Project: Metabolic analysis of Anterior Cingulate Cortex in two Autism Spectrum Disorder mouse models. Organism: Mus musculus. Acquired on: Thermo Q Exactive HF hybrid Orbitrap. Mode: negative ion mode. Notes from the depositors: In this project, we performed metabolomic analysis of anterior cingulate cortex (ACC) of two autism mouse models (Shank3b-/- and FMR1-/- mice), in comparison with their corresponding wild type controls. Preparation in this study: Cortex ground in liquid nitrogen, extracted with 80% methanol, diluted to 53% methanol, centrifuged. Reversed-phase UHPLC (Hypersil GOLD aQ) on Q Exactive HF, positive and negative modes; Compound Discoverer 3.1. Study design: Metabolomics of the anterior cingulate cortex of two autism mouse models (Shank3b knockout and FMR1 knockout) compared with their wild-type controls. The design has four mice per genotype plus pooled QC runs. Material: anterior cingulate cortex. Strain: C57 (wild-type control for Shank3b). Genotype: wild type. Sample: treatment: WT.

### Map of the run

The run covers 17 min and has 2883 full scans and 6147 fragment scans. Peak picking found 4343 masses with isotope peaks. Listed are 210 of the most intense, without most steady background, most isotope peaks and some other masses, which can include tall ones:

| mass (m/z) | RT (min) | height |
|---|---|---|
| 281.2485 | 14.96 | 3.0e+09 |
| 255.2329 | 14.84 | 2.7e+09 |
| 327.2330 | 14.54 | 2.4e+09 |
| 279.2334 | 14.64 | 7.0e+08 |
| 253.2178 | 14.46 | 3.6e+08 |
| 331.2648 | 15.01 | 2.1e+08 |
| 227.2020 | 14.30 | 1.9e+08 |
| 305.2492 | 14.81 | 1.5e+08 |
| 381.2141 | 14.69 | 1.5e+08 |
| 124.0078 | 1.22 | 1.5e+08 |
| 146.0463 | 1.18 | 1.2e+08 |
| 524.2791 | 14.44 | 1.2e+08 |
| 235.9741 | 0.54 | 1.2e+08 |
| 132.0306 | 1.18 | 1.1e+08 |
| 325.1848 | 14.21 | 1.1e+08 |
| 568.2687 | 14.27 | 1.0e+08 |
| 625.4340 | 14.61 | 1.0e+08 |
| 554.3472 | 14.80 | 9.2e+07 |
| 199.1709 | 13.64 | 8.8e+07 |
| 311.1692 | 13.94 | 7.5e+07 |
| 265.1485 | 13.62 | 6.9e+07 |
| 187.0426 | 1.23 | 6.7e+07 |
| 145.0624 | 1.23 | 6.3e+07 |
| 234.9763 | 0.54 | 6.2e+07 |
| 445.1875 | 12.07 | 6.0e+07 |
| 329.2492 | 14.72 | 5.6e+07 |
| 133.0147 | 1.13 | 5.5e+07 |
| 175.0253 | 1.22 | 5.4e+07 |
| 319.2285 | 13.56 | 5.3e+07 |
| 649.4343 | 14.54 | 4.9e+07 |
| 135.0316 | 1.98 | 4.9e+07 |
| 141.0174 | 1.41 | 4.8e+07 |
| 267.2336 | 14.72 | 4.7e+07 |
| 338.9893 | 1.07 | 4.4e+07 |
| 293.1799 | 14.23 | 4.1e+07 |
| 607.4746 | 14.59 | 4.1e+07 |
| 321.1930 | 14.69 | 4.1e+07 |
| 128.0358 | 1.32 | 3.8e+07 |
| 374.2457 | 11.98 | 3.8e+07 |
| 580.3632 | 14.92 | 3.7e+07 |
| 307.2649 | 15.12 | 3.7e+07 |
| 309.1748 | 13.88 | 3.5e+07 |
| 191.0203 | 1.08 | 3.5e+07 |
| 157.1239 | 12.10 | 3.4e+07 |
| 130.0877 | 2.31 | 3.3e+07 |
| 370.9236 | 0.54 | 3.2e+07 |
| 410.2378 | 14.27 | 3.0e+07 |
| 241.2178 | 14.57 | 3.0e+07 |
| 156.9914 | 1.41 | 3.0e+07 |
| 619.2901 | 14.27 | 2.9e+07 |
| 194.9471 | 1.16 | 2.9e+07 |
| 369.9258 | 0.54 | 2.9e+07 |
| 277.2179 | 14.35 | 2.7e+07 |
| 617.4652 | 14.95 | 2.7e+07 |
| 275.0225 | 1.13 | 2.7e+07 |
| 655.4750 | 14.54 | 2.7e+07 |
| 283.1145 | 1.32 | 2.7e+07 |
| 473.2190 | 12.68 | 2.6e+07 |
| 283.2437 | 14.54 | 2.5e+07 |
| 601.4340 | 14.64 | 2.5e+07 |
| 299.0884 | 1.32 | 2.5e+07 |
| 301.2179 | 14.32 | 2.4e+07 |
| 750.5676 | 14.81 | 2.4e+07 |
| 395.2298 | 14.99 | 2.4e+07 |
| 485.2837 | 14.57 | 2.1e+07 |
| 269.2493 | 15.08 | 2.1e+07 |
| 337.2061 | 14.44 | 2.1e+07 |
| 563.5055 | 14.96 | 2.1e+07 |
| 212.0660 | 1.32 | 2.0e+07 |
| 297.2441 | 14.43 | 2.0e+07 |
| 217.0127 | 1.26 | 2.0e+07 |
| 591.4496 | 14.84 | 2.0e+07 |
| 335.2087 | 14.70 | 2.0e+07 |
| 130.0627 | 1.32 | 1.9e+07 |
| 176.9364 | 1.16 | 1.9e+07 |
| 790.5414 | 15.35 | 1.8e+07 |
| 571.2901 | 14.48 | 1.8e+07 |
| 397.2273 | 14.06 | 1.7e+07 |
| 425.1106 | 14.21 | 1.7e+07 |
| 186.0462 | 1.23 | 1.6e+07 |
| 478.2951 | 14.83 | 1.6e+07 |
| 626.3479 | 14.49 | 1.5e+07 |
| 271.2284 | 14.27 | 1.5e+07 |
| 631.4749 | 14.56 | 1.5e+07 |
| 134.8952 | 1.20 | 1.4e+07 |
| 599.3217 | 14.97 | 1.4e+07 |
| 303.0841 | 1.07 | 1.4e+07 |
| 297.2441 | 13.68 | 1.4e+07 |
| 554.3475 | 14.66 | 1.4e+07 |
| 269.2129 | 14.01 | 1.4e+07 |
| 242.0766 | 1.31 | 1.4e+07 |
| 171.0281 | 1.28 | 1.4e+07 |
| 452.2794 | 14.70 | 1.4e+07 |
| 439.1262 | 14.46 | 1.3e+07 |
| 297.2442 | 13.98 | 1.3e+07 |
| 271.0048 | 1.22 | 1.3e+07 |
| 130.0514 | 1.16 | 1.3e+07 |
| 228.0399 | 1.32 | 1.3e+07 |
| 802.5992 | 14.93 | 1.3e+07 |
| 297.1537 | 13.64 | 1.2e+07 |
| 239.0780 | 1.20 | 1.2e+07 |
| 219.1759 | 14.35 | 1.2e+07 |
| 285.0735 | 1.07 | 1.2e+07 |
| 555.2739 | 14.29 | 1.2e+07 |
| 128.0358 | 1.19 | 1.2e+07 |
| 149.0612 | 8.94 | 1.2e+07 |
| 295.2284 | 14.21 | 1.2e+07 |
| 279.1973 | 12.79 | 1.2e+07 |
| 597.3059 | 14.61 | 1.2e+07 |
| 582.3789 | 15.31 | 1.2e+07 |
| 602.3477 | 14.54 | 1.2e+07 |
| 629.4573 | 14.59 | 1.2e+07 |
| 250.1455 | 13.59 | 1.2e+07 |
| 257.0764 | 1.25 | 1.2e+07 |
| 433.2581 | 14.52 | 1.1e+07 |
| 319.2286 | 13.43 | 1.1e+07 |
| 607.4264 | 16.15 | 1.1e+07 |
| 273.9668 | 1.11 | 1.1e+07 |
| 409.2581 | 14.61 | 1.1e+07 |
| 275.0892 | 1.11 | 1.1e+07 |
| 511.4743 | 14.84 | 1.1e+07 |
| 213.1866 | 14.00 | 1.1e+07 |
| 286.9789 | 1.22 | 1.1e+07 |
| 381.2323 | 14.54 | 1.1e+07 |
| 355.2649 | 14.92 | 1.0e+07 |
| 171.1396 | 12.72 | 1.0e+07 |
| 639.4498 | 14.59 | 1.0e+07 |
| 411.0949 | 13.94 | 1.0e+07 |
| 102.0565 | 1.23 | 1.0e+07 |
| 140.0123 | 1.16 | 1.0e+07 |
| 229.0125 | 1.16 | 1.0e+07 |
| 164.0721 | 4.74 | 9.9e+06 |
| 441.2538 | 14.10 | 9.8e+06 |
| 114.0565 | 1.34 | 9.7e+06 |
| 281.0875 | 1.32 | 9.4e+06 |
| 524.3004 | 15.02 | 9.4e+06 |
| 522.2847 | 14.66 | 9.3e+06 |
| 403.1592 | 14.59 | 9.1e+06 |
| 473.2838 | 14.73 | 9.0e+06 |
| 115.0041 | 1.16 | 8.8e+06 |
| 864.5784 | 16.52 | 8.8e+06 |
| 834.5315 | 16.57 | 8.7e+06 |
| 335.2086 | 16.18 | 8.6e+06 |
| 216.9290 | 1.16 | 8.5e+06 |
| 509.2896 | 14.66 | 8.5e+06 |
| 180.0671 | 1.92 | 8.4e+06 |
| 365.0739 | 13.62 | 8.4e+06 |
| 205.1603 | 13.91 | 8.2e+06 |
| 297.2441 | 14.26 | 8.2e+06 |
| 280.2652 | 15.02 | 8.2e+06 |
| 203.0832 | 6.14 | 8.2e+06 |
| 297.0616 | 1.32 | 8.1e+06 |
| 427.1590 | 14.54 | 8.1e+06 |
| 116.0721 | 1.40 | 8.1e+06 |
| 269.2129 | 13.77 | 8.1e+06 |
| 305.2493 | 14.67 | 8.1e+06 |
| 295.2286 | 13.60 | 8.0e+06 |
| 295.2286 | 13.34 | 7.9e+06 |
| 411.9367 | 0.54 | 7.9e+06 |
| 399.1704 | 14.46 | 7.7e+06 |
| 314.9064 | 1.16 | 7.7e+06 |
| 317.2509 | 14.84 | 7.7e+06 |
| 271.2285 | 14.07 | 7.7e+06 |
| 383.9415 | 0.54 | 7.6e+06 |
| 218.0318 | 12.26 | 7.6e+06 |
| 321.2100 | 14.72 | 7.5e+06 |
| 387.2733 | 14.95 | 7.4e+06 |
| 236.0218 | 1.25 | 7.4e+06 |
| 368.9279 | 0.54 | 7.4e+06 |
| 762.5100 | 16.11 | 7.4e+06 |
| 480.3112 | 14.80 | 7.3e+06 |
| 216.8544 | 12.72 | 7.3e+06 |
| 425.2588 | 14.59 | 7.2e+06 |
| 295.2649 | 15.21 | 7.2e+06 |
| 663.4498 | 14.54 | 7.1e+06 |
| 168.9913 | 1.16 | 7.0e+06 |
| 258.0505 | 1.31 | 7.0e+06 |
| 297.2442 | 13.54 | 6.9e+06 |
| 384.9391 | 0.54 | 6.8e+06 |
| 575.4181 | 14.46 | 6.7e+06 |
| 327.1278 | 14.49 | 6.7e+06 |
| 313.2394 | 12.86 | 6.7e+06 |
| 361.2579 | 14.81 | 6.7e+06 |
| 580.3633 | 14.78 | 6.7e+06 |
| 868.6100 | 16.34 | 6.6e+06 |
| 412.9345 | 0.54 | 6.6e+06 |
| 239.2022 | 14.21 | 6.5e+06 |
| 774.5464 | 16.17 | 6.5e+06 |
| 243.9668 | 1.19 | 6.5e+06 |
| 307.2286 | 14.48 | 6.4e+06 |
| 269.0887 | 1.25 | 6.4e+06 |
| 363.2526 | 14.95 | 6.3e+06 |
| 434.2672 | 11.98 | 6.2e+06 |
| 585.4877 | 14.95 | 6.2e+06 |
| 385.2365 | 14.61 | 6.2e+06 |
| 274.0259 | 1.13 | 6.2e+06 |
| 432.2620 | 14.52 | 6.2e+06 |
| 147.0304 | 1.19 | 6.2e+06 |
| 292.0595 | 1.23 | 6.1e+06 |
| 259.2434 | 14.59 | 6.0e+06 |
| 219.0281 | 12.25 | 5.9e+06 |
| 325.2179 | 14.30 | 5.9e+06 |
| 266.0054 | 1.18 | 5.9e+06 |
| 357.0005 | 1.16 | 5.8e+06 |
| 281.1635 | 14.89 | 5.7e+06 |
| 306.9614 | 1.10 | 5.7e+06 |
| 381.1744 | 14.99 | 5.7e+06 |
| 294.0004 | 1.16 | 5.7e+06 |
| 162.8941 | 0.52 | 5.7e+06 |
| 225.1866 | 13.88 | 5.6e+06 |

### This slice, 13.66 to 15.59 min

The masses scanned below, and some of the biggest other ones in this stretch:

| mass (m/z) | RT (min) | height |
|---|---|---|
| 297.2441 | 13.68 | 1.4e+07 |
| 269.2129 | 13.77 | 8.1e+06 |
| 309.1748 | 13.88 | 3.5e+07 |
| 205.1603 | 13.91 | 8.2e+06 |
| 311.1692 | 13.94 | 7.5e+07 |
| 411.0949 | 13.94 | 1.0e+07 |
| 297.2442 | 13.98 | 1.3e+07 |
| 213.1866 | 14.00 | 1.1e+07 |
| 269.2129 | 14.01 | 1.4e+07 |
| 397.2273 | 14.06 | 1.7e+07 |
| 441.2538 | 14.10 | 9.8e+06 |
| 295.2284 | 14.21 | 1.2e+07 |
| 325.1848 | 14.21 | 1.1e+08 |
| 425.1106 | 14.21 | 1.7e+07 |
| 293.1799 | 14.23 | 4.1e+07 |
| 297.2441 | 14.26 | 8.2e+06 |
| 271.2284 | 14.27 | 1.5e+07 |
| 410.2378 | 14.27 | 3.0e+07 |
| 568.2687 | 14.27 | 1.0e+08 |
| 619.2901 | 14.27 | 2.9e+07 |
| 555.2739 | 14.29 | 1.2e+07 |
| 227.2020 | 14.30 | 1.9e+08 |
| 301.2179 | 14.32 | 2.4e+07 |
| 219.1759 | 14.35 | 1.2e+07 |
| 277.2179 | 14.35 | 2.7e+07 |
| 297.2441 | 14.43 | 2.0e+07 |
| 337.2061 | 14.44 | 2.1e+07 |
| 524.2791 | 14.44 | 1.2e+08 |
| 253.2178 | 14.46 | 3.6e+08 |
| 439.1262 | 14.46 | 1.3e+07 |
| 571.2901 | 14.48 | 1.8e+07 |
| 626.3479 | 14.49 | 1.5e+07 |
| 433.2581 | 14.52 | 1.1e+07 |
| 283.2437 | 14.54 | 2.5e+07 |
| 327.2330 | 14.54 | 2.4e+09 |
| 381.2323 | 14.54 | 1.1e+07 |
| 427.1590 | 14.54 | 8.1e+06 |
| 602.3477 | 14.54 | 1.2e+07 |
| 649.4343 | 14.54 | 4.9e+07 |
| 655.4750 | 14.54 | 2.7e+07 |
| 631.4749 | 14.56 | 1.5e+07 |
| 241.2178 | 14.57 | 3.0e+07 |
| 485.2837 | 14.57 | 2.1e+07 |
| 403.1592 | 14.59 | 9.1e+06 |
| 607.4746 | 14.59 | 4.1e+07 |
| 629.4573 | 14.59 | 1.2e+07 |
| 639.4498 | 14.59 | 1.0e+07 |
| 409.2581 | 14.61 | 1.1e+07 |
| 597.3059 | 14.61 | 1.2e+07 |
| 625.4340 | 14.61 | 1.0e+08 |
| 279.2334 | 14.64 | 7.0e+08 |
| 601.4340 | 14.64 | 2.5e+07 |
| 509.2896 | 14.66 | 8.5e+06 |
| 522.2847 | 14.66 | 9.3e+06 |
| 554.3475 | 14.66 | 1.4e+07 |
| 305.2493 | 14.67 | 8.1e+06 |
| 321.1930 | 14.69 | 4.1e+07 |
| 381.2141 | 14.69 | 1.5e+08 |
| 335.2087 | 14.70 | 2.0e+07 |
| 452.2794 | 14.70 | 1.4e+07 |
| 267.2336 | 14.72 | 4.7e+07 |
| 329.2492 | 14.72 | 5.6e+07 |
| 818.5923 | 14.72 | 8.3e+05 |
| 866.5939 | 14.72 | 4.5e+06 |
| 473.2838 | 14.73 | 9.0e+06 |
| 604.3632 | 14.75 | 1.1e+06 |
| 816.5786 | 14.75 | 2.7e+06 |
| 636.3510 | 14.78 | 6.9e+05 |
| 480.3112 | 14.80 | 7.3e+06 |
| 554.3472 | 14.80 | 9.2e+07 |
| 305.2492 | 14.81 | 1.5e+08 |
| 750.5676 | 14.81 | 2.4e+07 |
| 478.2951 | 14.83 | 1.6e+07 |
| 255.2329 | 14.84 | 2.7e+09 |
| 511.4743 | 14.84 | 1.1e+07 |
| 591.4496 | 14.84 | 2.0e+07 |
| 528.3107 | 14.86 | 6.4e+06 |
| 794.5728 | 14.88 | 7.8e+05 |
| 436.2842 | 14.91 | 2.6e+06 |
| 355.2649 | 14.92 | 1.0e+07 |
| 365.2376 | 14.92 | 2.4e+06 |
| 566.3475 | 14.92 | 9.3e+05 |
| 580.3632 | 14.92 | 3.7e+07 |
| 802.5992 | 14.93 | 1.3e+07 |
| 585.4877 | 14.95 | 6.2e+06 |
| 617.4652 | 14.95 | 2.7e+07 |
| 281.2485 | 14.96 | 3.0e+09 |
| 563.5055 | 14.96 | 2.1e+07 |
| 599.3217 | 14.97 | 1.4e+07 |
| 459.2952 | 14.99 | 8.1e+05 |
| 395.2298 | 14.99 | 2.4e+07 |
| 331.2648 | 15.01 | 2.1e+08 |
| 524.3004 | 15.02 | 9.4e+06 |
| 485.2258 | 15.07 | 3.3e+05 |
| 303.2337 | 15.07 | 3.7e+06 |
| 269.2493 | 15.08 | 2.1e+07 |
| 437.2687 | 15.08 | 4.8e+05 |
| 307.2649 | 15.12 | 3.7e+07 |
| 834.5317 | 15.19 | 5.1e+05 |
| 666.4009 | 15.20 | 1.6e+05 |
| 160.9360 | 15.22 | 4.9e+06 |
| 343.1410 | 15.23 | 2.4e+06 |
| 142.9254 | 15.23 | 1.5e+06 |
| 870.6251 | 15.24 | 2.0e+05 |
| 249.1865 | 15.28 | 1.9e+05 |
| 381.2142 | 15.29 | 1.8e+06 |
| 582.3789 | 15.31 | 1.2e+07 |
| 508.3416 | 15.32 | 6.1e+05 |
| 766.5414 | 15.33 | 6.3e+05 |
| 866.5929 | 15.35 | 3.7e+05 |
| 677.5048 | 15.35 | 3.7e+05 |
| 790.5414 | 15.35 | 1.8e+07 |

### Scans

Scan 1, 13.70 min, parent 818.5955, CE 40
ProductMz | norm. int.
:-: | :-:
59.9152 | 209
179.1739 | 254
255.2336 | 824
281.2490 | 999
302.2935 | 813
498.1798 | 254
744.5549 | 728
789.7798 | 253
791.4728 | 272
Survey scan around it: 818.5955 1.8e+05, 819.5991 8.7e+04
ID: Lipid: PC 16:0_18:1 (C42H82NO8P, [M+CH3COO]-). Double-bond positions are not determined.
Peak formulas, by exact mass:
- 744.5549 = C41H79NO8P- loss of C3H6O2
- 281.2490 = C18H33O2-
- 255.2336 = C16H31O2-

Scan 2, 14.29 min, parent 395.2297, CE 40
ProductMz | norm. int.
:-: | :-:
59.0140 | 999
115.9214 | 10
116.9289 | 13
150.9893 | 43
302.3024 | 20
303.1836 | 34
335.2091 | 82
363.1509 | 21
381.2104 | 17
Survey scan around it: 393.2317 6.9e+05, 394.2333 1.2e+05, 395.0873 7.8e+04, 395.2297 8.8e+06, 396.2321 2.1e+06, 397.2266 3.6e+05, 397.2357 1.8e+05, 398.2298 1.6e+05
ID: Formula only (level 4): ion C18H35O9-; adduct uncertain.
Peak formulas, by exact mass:
- 335.2091 = C16H31O7- loss of C2H4O2
- 59.0140 = C2H3O2-

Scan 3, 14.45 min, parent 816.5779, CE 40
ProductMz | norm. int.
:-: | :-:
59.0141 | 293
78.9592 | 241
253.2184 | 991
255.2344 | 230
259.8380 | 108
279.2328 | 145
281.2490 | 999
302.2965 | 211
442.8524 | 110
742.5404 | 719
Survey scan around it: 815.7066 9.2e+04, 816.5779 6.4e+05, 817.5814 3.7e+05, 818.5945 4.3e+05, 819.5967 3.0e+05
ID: Lipid: PC 16:1_18:1 (C42H80NO8P, [M+CH3COO]-).
Peak formulas, by exact mass:
- 742.5404 = C41H77NO8P- loss of C3H6O2
- 281.2490 = C18H33O2-
- 255.2344 = C16H31O2-
- 253.2184 = C16H29O2-
- 78.9592 = O3P-
- 59.0141 = C2H3O2-

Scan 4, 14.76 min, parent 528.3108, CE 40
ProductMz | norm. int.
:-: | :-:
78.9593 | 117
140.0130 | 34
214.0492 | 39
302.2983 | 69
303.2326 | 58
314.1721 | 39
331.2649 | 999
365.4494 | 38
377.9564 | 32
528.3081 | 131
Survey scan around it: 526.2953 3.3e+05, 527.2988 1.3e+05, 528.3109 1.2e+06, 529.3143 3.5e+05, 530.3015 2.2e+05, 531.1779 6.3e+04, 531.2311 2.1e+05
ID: lysophosphatidylethanolamine; LPE 22:4; C27H48NO7P; [M-H]-.
Peak formulas, by exact mass:
- 528.3081 = C27H47NO7P- (precursor)
- 331.2649 = C22H35O2- loss of C5H12NO5P
- 78.9593 = O3P-

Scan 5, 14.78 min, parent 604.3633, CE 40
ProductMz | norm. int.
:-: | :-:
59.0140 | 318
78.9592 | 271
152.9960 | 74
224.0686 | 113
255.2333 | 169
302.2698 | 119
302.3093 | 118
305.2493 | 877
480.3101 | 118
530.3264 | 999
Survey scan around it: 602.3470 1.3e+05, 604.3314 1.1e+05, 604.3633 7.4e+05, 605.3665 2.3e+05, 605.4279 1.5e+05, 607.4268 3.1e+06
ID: Ion formula C30H55NO9P-; adduct and structure open. Likely class: Glycerophospholipids.
Peak formulas, by exact mass:
- 530.3264 = C27H49NO7P- loss of C3H6O2
- 480.3101 = C23H47NO7P- loss of C7H8O2
- 305.2493 = C20H33O2-
- 255.2333 = C16H31O2-
- 152.9960 = C3H6O5P-
- 78.9592 = O3P-
- 59.0140 = C2H3O2-

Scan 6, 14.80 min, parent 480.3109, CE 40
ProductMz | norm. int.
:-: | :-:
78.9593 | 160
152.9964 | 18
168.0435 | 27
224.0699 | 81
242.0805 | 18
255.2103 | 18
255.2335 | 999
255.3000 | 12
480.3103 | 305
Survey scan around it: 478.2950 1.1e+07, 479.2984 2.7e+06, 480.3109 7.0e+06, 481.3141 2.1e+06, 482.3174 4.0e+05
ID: Ion formula C23H47NO7P-; adduct and structure open. Likely class: Glycerophospholipids.
Peak formulas, by exact mass:
- 480.3103 = C23H47NO7P- (precursor)
- 255.2335 = C16H31O2-
- 224.0699 = C7H15NO5P-
- 78.9593 = O3P-

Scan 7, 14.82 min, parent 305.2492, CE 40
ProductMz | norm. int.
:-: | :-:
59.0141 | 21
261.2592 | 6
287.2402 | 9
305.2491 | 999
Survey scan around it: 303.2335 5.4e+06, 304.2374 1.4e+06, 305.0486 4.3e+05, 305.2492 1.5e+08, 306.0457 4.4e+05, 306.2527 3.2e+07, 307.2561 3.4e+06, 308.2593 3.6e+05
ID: C20H33O2-; most likely C20H34O2 as [M-H]-. No structure assigned. Likely class: Fatty Acyls.
Peak formulas, by exact mass:
- 305.2491 = C20H33O2- (precursor)
- 261.2592 = C19H33- loss of CO2
- 59.0141 = C2H3O2-

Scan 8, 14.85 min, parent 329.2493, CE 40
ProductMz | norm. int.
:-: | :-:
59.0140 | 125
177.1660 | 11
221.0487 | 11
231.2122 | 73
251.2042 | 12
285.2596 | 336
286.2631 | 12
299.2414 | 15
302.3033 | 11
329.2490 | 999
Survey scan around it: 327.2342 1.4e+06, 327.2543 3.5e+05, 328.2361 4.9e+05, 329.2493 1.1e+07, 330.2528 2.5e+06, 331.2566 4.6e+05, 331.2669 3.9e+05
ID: Ion formula C22H33O2-; adduct and structure open. Possibly formed in the source.
Peak formulas, by exact mass:
- 329.2490 = C22H33O2- (precursor)
- 285.2596 = C21H33- loss of CO2
- 231.2122 = C17H27- loss of C5H6O2
- 59.0140 = C2H3O2-

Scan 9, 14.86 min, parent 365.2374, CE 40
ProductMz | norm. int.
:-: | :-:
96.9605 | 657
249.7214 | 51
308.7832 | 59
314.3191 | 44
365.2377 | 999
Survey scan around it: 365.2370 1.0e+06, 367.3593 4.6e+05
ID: C18H37O5S-; most likely C18H38O5S as [M-H]-. No structure assigned.
Peak formulas, by exact mass:
- 365.2377 = C18H37O5S- (precursor)
- 96.9605 = HO4S-
Ranked candidates for C18H38O5S [M-H]-:
- {[(12S)-12-hydroxyoctadecyl]oxy}sulfonic acid, CCCCCCC(O)CCCCCCCCCCCOS(=O)(=O)O 0.24
- 10-hydroxyoctadecyl hydrogen sulfate, CCCCCCCCC(O)CCCCCCCCCOS(=O)(=O)O 0.07
- 2-hydroxyoctadecyl hydrogen sulfate, CCCCCCCCCCCCCCCCC(O)COS(=O)(=O)O 0.05
- none of these 0.64

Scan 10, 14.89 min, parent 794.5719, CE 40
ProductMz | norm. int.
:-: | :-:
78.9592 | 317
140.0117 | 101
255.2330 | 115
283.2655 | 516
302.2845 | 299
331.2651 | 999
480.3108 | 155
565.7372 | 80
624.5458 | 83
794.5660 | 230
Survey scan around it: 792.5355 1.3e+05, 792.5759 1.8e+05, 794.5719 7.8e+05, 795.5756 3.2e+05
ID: PE 18:0_22:4, C45H82NO8P, [M-H]-; phosphatidylethanolamine by its class-specific fragments. Chain lengths come from the fragments; sn-positions and double-bond positions are open.
Peak formulas, by exact mass:
- 794.5660 = C45H81NO8P- (precursor)
- 480.3108 = C23H47NO7P-
- 331.2651 = C22H35O2-
- 283.2655 = C18H35O2-
- 255.2330 = C16H31O2-
- 140.0117 = C2H7NO4P-
- 78.9592 = O3P-

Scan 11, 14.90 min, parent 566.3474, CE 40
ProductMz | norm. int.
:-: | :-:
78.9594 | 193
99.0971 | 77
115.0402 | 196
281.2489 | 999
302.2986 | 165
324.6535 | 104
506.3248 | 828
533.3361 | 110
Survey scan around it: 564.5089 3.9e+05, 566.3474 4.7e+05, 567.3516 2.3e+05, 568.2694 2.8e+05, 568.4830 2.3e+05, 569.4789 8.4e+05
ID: LPC 18:1, C26H52NO7P, [M+HCOO]-; lysophosphatidylcholine by its class-specific fragments.
Peak formulas, by exact mass:
- 281.2489 = C18H33O2-
- 115.0402 = C5H7O3-
- 78.9594 = O3P-

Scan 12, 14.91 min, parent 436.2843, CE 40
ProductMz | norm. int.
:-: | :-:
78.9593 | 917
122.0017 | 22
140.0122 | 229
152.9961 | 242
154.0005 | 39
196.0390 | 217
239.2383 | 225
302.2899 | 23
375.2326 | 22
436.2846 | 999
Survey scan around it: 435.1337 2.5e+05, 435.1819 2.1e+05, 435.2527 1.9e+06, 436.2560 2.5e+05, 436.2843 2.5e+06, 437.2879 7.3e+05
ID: Ion formula C21H43NO6P-; adduct and structure open. Likely class: Glycerophospholipids.
Peak formulas, by exact mass:
- 436.2846 = C21H43NO6P- (precursor)
- 239.2383 = C16H31O- loss of C5H12NO5P
- 196.0390 = C5H11NO5P-
- 152.9961 = C3H6O5P-
- 140.0122 = C2H7NO4P-
- 78.9593 = O3P-

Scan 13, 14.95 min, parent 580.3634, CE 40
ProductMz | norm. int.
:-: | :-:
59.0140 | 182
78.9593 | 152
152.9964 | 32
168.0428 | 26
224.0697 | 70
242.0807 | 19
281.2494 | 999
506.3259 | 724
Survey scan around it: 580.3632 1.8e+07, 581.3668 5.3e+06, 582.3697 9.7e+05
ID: Elutes with scan 11, and together they fit one molecule, C26H52NO7P, as [M+HCOO]- there and [M+CH3COO]- here. That would make the ion C28H55NO9P-.
Peak formulas, by exact mass:
- 506.3259 = C25H49NO7P- loss of C3H6O2
- 281.2494 = C18H33O2-
- 224.0697 = C7H15NO5P-
- 78.9593 = O3P-
- 59.0140 = C2H3O2-

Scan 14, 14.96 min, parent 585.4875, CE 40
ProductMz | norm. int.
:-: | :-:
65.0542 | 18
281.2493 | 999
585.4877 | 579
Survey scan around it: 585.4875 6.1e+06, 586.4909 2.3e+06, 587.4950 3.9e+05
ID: Ion formula C36H66NaO4-; adduct and structure open. This ion alone may not settle the call.
Peak formulas, by exact mass:
- 585.4877 = C36H66NaO4- (precursor)
- 281.2493 = C18H33O2-

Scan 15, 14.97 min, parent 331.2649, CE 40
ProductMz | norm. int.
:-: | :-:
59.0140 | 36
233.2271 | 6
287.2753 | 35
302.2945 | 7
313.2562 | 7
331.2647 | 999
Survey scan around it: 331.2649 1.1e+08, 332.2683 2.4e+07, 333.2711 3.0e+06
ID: Ion formula C22H35O2-; adduct and structure open. Possibly formed in the source.
Peak formulas, by exact mass:
- 331.2647 = C22H35O2- (precursor)
- 287.2753 = C21H35- loss of CO2
- 59.0140 = C2H3O2-

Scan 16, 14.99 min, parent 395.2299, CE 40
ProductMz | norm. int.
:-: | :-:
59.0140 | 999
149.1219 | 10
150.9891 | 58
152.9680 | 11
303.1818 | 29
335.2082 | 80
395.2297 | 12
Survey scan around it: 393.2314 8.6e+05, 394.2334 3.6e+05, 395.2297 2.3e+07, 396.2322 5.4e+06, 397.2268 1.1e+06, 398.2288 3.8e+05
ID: Level 4: C18H35O9-.
Peak formulas, by exact mass:
- 395.2297 = C18H35O9- (precursor)
- 335.2082 = C16H31O7- loss of C2H4O2
- 59.0140 = C2H3O2-

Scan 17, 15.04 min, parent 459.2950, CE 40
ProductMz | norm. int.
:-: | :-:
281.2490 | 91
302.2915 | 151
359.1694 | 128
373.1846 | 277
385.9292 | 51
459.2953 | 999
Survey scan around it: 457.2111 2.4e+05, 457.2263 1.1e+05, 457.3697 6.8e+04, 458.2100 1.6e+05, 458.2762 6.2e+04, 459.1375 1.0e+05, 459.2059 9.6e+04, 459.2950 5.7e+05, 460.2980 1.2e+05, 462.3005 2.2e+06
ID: Best ion formula, uncertain: C28H43O3S-.
Peak formulas, by exact mass:
- 459.2953 = C28H43O3S- (precursor)
- 373.1846 = C22H29O3S- loss of C6H14
- 359.1694 = C21H27O3S- loss of C7H16
- 281.2490 = C18H33O2- loss of C10H10OS

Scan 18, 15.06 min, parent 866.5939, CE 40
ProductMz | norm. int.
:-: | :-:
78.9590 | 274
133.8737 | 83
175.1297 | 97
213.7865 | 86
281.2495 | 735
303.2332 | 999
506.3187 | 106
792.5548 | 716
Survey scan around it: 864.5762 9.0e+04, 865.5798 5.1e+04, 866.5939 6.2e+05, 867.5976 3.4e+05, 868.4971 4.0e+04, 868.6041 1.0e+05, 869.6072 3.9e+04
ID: Level 3: PC 18:1_20:4 | C46H82NO8P | [M+CH3COO]-. Chain lengths come from the fragments; sn-positions and double-bond positions are open.
Peak formulas, by exact mass:
- 792.5548 = C45H79NO8P- loss of C3H6O2
- 506.3187 = C29H47O5P-•
- 303.2332 = C20H31O2-
- 281.2495 = C18H33O2-
- 78.9590 = O3P-

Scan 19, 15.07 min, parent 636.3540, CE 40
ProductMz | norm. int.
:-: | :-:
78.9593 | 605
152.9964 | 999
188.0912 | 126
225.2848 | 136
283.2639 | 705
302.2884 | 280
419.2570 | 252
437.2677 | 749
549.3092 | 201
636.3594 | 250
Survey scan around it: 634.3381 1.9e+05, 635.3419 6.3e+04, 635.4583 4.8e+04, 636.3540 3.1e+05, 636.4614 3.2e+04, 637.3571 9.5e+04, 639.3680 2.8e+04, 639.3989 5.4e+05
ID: Ion formula C30H55NO11P-; adduct and structure open.
Peak formulas, by exact mass:
- 636.3594 = C30H55NO11P- (precursor)
- 437.2677 = C21H42O7P- loss of C9H13NO4
- 419.2570 = C21H40O6P-
- 152.9964 = C3H6O5P-
- 78.9593 = O3P-

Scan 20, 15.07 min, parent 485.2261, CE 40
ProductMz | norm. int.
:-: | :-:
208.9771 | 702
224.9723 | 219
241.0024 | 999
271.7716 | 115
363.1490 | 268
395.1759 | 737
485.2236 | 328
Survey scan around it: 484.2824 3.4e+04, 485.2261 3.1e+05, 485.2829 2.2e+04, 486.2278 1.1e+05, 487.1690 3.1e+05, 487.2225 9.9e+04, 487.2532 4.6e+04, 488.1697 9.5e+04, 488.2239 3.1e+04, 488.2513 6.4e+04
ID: Ranked ion formulas (unconfirmed): C24H38ClN2O4S- 0.14.

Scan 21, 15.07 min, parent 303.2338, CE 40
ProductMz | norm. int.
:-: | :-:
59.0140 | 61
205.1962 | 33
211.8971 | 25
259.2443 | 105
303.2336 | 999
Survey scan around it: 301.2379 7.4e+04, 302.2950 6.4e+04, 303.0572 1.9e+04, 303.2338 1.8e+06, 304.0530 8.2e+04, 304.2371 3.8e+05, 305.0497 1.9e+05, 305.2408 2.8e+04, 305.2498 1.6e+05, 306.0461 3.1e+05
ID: Ion formula C20H31O2-; adduct and structure open. Possibly formed in the source.
Peak formulas, by exact mass:
- 303.2336 = C20H31O2- (precursor)
- 259.2443 = C19H31- loss of CO2
- 205.1962 = C15H25- loss of C5H6O2
- 59.0140 = C2H3O2-

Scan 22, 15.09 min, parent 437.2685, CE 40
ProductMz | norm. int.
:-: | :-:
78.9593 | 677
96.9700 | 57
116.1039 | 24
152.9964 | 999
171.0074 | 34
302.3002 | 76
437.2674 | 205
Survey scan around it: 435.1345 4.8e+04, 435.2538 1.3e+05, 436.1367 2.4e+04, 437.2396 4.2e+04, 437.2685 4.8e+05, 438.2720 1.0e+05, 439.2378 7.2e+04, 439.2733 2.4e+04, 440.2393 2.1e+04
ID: Ion formula C21H42O7P-; adduct and structure open. Likely class: Glycerophospholipids.
Peak formulas, by exact mass:
- 437.2674 = C21H42O7P- (precursor)
- 152.9964 = C3H6O5P-
- 96.9700 = H2O4P-
- 78.9593 = O3P-

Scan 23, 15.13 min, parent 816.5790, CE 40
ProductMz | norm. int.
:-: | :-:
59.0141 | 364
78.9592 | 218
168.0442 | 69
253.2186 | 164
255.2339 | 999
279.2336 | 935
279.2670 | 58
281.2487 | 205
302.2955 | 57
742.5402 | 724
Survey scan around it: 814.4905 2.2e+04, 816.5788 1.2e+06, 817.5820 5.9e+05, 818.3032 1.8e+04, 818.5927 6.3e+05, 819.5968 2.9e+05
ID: [M+CH3COO]- of PC 16:0_18:2, C42H80NO8P (rule-based lipid annotation).
Peak formulas, by exact mass:
- 742.5402 = C41H77NO8P- loss of C3H6O2
- 281.2487 = C18H33O2-
- 279.2336 = C18H31O2-
- 255.2339 = C16H31O2-
- 253.2186 = C16H29O2-
- 168.0442 = C4H11NO4P-
- 78.9592 = O3P-
- 59.0141 = C2H3O2-

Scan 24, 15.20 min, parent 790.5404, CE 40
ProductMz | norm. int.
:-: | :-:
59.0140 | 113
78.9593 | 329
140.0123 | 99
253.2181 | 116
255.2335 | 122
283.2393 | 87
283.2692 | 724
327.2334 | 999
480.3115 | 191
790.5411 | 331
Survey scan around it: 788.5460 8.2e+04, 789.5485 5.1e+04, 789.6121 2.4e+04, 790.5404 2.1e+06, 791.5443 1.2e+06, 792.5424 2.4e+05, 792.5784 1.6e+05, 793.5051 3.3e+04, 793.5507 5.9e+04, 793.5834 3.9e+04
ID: C45H77NO8P-; most likely C45H78NO8P as [M-H]-. No structure assigned.
Peak formulas, by exact mass:
- 790.5411 = C45H77NO8P- (precursor)
- 480.3115 = C23H47NO7P-
- 327.2334 = C22H31O2-
- 255.2335 = C16H31O2-
- 253.2181 = C16H29O2-
- 140.0123 = C2H7NO4P-
- 78.9593 = O3P-
- 59.0140 = C2H3O2-

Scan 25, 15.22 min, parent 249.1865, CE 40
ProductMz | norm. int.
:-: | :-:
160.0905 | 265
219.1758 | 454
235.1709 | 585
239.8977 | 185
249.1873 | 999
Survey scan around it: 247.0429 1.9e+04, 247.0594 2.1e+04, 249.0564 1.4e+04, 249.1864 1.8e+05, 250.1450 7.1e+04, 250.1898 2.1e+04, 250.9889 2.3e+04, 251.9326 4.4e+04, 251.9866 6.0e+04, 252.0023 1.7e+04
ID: C16H25O2-; most likely C16H26O2 as [M-H]-. No structure assigned. Likely class: Benzene and substituted derivatives.
Peak formulas, by exact mass:
- 249.1873 = C16H25O2- (precursor)
- 235.1709 = C15H23O2- loss of CH2
- 219.1758 = C15H23O- loss of CH2O
- 160.0905 = C11H12O-•
Ranked candidates for C16H26O2 [M-H]-:
- 2,6-ditert-butyl-4-(methoxymethyl)phenol, COCc1cc(C(C)(C)C)c(O)c(C(C)(C)C)c1 0.28
- 4-(methoxymethyl)-2,6-bis(2-methylpropyl)phenol, COCc1cc(CC(C)C)c(O)c(CC(C)C)c1 0.06
- Cc1cc(C(C)(C)CC(C)(C)C)cc(CO)c1O 0.06
- 2,6-di(butan-2-yl)-4-(methoxymethyl)phenol, CCC(C)c1cc(COC)cc(C(C)CC)c1O 0.04
- none of these 0.56

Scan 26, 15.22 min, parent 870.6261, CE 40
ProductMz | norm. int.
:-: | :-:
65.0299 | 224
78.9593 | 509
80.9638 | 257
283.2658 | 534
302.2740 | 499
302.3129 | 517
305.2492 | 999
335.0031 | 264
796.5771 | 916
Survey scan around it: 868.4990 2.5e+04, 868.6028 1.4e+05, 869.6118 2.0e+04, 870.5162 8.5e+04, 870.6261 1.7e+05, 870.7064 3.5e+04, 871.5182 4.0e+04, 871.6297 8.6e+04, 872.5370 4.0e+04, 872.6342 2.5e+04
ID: C48H89NO10P-; most likely C46H86NO8P as [M+CH3COO]-. No structure assigned.

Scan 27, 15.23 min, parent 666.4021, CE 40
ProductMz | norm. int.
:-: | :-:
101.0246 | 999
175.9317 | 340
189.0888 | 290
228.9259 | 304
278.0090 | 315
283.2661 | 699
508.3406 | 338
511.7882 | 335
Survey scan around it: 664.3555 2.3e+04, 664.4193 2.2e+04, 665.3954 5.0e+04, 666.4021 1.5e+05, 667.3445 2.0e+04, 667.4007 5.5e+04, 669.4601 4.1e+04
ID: Best ion formula, uncertain: C32H61NO11P-. This ion alone may not settle the call.
Peak formulas, by exact mass:
- 508.3406 = C29H48O7-•
- 283.2661 = C18H35O2-
- 101.0246 = C4H5O3-

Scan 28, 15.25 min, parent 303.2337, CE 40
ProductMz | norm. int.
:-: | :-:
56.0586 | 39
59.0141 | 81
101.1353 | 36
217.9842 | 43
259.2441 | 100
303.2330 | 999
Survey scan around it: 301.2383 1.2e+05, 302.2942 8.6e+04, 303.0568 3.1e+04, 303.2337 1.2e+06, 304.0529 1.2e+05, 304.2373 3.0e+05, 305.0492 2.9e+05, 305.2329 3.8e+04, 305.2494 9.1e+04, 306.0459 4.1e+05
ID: Ion formula C20H31O2-; adduct and structure open. Likely class: Fatty Acyls. Possibly formed in the source.
Peak formulas, by exact mass:
- 303.2330 = C20H31O2- (precursor)
- 259.2441 = C19H31- loss of CO2
- 59.0141 = C2H3O2-

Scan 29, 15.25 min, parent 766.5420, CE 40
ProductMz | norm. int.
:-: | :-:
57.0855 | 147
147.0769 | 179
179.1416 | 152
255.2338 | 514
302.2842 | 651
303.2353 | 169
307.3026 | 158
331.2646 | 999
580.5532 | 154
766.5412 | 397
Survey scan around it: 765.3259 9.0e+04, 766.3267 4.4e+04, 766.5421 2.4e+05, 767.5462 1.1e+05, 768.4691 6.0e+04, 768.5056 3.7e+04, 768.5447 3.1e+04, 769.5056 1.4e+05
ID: C43H77NO8P-; most likely C43H78NO8P as [M-H]-. No structure assigned. Likely class: Glycerophospholipids.
Peak formulas, by exact mass:
- 766.5412 = C43H77NO8P- (precursor)
- 331.2646 = C22H35O2-
- 307.3026 = C21H39O-
- 255.2338 = C16H31O2-

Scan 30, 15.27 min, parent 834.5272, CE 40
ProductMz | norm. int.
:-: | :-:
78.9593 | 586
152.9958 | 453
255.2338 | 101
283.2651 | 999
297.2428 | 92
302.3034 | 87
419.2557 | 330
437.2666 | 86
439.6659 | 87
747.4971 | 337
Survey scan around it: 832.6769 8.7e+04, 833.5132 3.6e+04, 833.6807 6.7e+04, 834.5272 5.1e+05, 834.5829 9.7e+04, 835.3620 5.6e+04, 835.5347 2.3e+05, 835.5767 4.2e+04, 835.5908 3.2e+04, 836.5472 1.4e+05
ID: C46H77NO10P-; most likely C46H78NO10P as [M-H]-. No structure assigned. Likely class: Glycerophospholipids.
Peak formulas, by exact mass:
- 747.4971 = C43H72O8P- loss of C3H5NO2
- 283.2651 = C18H35O2-
- 255.2338 = C16H31O2-
- 152.9958 = C3H6O5P-
- 78.9593 = O3P-

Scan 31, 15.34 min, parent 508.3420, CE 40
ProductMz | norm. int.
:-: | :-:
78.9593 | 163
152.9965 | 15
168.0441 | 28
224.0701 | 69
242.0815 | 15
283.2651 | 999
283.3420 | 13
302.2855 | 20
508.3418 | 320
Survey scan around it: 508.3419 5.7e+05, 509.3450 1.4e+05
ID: Ion formula C25H51NO7P-; adduct and structure open.
Peak formulas, by exact mass:
- 508.3418 = C25H51NO7P- (precursor)
- 283.2651 = C18H35O2-
- 224.0701 = C7H15NO5P-
- 78.9593 = O3P-

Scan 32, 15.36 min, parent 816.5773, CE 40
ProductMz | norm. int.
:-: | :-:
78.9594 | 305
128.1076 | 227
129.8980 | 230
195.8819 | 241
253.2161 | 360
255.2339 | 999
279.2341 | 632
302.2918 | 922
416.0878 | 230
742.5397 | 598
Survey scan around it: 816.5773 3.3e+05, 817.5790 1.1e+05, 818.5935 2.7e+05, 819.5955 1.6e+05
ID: PC 16:0_18:2, C42H80NO8P, [M+CH3COO]-; phosphatidylcholine by its class-specific fragments. Chain lengths come from the fragments; sn-positions and double-bond positions are open.
Peak formulas, by exact mass:
- 742.5397 = C41H77NO8P- loss of C3H6O2
- 279.2341 = C18H31O2-
- 255.2339 = C16H31O2-
- 128.1076 = C7H14NO-
- 78.9594 = O3P-

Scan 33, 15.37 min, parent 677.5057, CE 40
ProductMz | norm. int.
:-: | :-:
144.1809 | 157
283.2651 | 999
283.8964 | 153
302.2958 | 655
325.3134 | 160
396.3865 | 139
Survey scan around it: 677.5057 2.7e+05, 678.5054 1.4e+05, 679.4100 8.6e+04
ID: Ranked ion formulas (unconfirmed): C46H65N2O2- 0.08.

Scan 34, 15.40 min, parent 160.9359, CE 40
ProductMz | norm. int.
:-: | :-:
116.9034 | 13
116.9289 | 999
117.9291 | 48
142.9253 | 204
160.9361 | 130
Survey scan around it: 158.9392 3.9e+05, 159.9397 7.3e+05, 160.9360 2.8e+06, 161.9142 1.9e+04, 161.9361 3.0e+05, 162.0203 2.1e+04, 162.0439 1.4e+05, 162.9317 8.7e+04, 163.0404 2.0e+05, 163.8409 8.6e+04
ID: Likely inorganic or metal-containing ion.

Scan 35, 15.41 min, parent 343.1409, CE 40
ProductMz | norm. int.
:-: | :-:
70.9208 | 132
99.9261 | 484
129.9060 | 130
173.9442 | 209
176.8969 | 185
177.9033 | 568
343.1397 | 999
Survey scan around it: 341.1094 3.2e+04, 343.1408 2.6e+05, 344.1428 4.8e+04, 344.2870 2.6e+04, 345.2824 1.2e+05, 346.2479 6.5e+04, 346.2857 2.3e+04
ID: Likely metal adduct ion. A better scan would help confirm this.

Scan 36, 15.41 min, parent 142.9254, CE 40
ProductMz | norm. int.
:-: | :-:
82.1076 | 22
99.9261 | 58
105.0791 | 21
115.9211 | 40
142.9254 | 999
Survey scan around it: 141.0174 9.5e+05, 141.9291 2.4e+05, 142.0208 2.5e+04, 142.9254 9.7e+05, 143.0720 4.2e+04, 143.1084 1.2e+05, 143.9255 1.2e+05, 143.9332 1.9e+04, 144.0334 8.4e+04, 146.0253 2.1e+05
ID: Best ion formula, uncertain: C3BrN2-. A better scan would help confirm this.

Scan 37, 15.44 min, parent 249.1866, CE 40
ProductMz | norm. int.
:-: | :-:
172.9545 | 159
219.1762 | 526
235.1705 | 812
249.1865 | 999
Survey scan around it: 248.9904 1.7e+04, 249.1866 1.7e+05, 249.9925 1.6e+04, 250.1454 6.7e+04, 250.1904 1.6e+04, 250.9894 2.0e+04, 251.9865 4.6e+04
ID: C16H25O2-; most likely C16H26O2 as [M-H]-. No structure assigned.
Peak formulas, by exact mass:
- 249.1865 = C16H25O2- (precursor)
- 235.1705 = C15H23O2- loss of CH2
- 219.1762 = C15H23O- loss of CH2O
Ranked candidates for C16H26O2 [M-H]-:
- 2,6-ditert-butyl-4-(methoxymethyl)phenol, COCc1cc(C(C)(C)C)c(O)c(C(C)(C)C)c1 0.31
- none of these 0.69

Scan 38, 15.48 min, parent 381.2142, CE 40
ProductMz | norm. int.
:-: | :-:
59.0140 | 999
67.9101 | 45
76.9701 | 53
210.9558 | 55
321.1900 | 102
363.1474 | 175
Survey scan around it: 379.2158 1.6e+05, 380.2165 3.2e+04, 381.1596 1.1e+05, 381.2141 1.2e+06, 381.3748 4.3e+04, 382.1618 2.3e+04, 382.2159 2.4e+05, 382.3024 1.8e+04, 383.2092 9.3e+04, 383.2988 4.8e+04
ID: Ranked ion formulas (unconfirmed): C17H33O9- 0.52.

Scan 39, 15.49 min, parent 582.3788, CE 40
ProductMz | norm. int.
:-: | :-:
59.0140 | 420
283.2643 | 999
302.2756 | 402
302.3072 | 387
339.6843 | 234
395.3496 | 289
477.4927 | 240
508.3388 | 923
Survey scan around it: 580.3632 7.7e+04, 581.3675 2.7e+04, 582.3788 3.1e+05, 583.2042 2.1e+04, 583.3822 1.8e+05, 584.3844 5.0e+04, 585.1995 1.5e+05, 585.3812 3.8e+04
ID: Likely the lipid LPC 19:0 or its isomer PC O-19:0 (C27H56NO7P, [M+HCOO]-).
Peak formulas, by exact mass:
- 302.3072 = C18H40NO2-
- 283.2643 = C18H35O2-
- 59.0140 = C2H3O2-

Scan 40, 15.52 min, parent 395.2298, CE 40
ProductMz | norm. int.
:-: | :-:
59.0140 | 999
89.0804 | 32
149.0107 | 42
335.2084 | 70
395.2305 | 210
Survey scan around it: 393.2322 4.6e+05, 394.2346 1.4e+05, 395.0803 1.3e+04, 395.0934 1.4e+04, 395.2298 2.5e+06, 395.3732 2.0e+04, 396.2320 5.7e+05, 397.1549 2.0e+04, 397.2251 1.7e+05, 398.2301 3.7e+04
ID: Best ion formula, uncertain: C18H35O9-. This ion alone may not settle the call.
Peak formulas, by exact mass:
- 395.2305 = C18H35O9- (precursor)
- 335.2084 = C16H31O7- loss of C2H4O2
- 59.0140 = C2H3O2-

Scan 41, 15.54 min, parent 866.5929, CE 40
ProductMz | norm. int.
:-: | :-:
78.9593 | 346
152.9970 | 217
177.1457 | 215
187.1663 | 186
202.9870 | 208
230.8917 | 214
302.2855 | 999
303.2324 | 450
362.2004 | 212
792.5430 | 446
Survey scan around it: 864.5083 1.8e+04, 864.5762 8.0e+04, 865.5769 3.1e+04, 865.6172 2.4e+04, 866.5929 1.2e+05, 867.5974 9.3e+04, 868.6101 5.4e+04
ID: A weak lead: PS 42:4, C48H86NO10P, [M-H]-.

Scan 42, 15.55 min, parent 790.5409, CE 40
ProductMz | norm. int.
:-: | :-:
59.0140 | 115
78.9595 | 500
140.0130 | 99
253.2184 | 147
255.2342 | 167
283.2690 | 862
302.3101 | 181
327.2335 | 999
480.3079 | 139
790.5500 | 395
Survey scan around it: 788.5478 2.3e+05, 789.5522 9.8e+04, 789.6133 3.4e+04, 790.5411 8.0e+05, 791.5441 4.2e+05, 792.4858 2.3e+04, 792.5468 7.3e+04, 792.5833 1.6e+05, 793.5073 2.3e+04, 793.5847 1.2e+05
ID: C45H77NO8P-; most likely C45H78NO8P as [M-H]-. No structure assigned.
Peak formulas, by exact mass:
- 790.5500 = C45H77NO8P- (precursor)
- 327.2335 = C22H31O2-
- 255.2342 = C16H31O2-
- 253.2184 = C16H29O2-
- 140.0130 = C2H7NO4P-
- 78.9595 = O3P-
- 59.0140 = C2H3O2-

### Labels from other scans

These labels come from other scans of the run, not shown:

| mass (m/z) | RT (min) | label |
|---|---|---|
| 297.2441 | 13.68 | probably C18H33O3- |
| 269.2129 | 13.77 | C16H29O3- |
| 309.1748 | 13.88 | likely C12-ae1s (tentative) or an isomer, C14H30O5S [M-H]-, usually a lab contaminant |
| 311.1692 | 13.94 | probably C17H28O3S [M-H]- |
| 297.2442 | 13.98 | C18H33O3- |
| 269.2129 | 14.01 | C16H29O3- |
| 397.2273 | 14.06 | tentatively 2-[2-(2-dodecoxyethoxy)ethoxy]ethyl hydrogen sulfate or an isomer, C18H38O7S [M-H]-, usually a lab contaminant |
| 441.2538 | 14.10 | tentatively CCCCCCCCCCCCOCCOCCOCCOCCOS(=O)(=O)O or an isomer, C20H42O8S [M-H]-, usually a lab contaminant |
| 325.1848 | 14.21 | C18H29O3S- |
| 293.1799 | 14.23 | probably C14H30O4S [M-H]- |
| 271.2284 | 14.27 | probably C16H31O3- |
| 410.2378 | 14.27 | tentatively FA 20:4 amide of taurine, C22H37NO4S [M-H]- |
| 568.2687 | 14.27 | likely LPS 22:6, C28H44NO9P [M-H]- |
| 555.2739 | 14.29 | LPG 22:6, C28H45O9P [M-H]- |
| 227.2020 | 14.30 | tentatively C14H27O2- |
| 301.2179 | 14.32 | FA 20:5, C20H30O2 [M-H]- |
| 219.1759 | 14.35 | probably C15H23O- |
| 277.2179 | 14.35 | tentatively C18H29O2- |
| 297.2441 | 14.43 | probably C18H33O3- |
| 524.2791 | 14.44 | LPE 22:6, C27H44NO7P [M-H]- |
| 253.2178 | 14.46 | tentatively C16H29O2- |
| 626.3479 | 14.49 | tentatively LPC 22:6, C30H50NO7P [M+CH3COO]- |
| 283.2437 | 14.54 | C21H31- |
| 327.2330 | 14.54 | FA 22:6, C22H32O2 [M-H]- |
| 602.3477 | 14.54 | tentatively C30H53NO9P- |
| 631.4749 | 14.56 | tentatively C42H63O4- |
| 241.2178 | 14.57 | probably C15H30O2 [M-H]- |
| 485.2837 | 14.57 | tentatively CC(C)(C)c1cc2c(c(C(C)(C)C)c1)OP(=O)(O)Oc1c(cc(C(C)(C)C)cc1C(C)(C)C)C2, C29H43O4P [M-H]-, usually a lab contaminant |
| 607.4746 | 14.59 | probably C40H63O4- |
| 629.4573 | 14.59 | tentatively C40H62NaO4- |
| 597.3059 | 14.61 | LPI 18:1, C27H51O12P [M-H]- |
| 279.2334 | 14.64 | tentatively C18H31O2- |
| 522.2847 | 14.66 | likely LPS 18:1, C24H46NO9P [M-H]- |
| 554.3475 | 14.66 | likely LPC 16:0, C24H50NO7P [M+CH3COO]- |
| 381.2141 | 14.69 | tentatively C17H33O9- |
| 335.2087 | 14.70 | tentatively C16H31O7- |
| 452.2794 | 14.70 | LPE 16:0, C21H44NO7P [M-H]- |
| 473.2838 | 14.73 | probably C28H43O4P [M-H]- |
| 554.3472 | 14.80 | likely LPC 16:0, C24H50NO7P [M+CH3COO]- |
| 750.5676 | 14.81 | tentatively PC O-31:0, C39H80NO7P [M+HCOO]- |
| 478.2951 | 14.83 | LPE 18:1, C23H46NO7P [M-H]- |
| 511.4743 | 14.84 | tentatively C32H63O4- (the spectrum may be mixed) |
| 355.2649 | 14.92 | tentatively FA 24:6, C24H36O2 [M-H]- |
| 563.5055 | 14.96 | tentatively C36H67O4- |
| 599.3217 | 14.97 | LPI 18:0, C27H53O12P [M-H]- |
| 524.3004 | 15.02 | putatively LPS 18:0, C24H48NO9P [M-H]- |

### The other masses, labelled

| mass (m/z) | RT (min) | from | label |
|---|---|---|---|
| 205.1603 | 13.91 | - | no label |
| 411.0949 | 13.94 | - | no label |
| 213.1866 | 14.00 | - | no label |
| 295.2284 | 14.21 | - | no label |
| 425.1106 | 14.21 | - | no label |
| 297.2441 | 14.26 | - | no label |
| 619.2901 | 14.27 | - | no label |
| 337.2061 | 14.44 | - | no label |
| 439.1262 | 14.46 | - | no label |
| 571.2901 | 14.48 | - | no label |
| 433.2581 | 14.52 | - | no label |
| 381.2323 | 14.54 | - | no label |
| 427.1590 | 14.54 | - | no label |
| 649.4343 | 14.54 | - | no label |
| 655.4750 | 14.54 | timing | probably [2M-H]- of the molecule that gives 327.2330 (FA 22:6) |
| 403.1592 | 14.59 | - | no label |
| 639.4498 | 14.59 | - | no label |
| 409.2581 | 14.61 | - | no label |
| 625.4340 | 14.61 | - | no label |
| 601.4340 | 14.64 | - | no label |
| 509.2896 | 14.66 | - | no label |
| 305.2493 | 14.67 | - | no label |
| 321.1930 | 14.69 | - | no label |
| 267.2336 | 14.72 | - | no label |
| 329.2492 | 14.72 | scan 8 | C22H33O2- |
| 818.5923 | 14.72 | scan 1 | PC 16:0_18:1, C42H82NO8P [M+CH3COO]- |
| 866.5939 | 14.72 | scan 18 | PC 18:1_20:4, C46H82NO8P [M+CH3COO]- |
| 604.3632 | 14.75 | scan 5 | C30H55NO9P- |
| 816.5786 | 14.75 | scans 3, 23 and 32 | PC 16:1_18:1, C42H80NO8P [M+CH3COO]- |
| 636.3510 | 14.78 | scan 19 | C30H55NO11P- |
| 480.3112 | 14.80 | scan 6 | C23H47NO7P- |
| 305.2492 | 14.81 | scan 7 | probably C20H34O2 [M-H]- |
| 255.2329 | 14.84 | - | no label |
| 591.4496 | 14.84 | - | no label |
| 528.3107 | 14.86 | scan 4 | LPE 22:4, C27H48NO7P [M-H]- |
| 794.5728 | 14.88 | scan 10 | PE 18:0_22:4, C45H82NO8P [M-H]- |
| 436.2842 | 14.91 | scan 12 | C21H43NO6P- |
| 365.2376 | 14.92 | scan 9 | probably C18H38O5S [M-H]- |
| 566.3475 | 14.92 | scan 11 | LPC 18:1, C26H52NO7P [M+HCOO]- |
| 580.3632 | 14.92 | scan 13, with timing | probably [M+CH3COO]- of the molecule that gives 566.3475 (LPC 18:1) |
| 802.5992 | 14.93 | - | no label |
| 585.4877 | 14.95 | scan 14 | probably C36H66NaO4- |
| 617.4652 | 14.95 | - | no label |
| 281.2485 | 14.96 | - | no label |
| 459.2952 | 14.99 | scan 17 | tentatively C28H43O3S- |
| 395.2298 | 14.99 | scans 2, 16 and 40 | C18H35O9- |
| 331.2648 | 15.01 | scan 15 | C22H35O2- |
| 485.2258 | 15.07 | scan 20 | no label |
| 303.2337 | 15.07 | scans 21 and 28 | C20H31O2- |
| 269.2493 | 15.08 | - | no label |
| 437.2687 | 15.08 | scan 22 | C21H42O7P- |
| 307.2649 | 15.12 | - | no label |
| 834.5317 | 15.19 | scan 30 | probably C46H78NO10P [M-H]- |
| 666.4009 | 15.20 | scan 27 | tentatively C32H61NO11P- |
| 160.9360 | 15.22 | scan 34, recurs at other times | probably an inorganic or metal-containing ion (perhaps background, or a peak's tail) |
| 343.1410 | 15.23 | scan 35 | probably a metal adduct ion |
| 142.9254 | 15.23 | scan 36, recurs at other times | tentatively C3BrN2- (perhaps background, or a peak's tail) |
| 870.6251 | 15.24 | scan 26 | probably C46H86NO8P [M+CH3COO]- |
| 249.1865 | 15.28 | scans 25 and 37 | probably C16H26O2 [M-H]- |
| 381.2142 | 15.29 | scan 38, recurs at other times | no label (perhaps background, or a peak's tail) |
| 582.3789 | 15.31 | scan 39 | likely LPC 19:0 or its isomer PC O-19:0, C27H56NO7P [M+HCOO]- |
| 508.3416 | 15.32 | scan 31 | C25H51NO7P- |
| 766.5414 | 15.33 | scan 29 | probably C43H78NO8P [M-H]- |
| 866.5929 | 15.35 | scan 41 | tentatively PS 42:4, C48H86NO10P [M-H]- |
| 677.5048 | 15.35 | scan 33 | no label |
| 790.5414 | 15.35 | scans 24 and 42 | probably C45H78NO8P [M-H]- |

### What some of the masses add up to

- At 14.54 min, 2 masses probably come from one molecule, FA 22:6 (C22H32O2): 327.2330 [M-H]- and 655.4750 [2M-H]-.
- At 14.92 min, 2 masses probably come from one molecule, LPC 18:1 (C26H52NO7P): 566.3475 [M+HCOO]- and 580.3632 [M+CH3COO]-.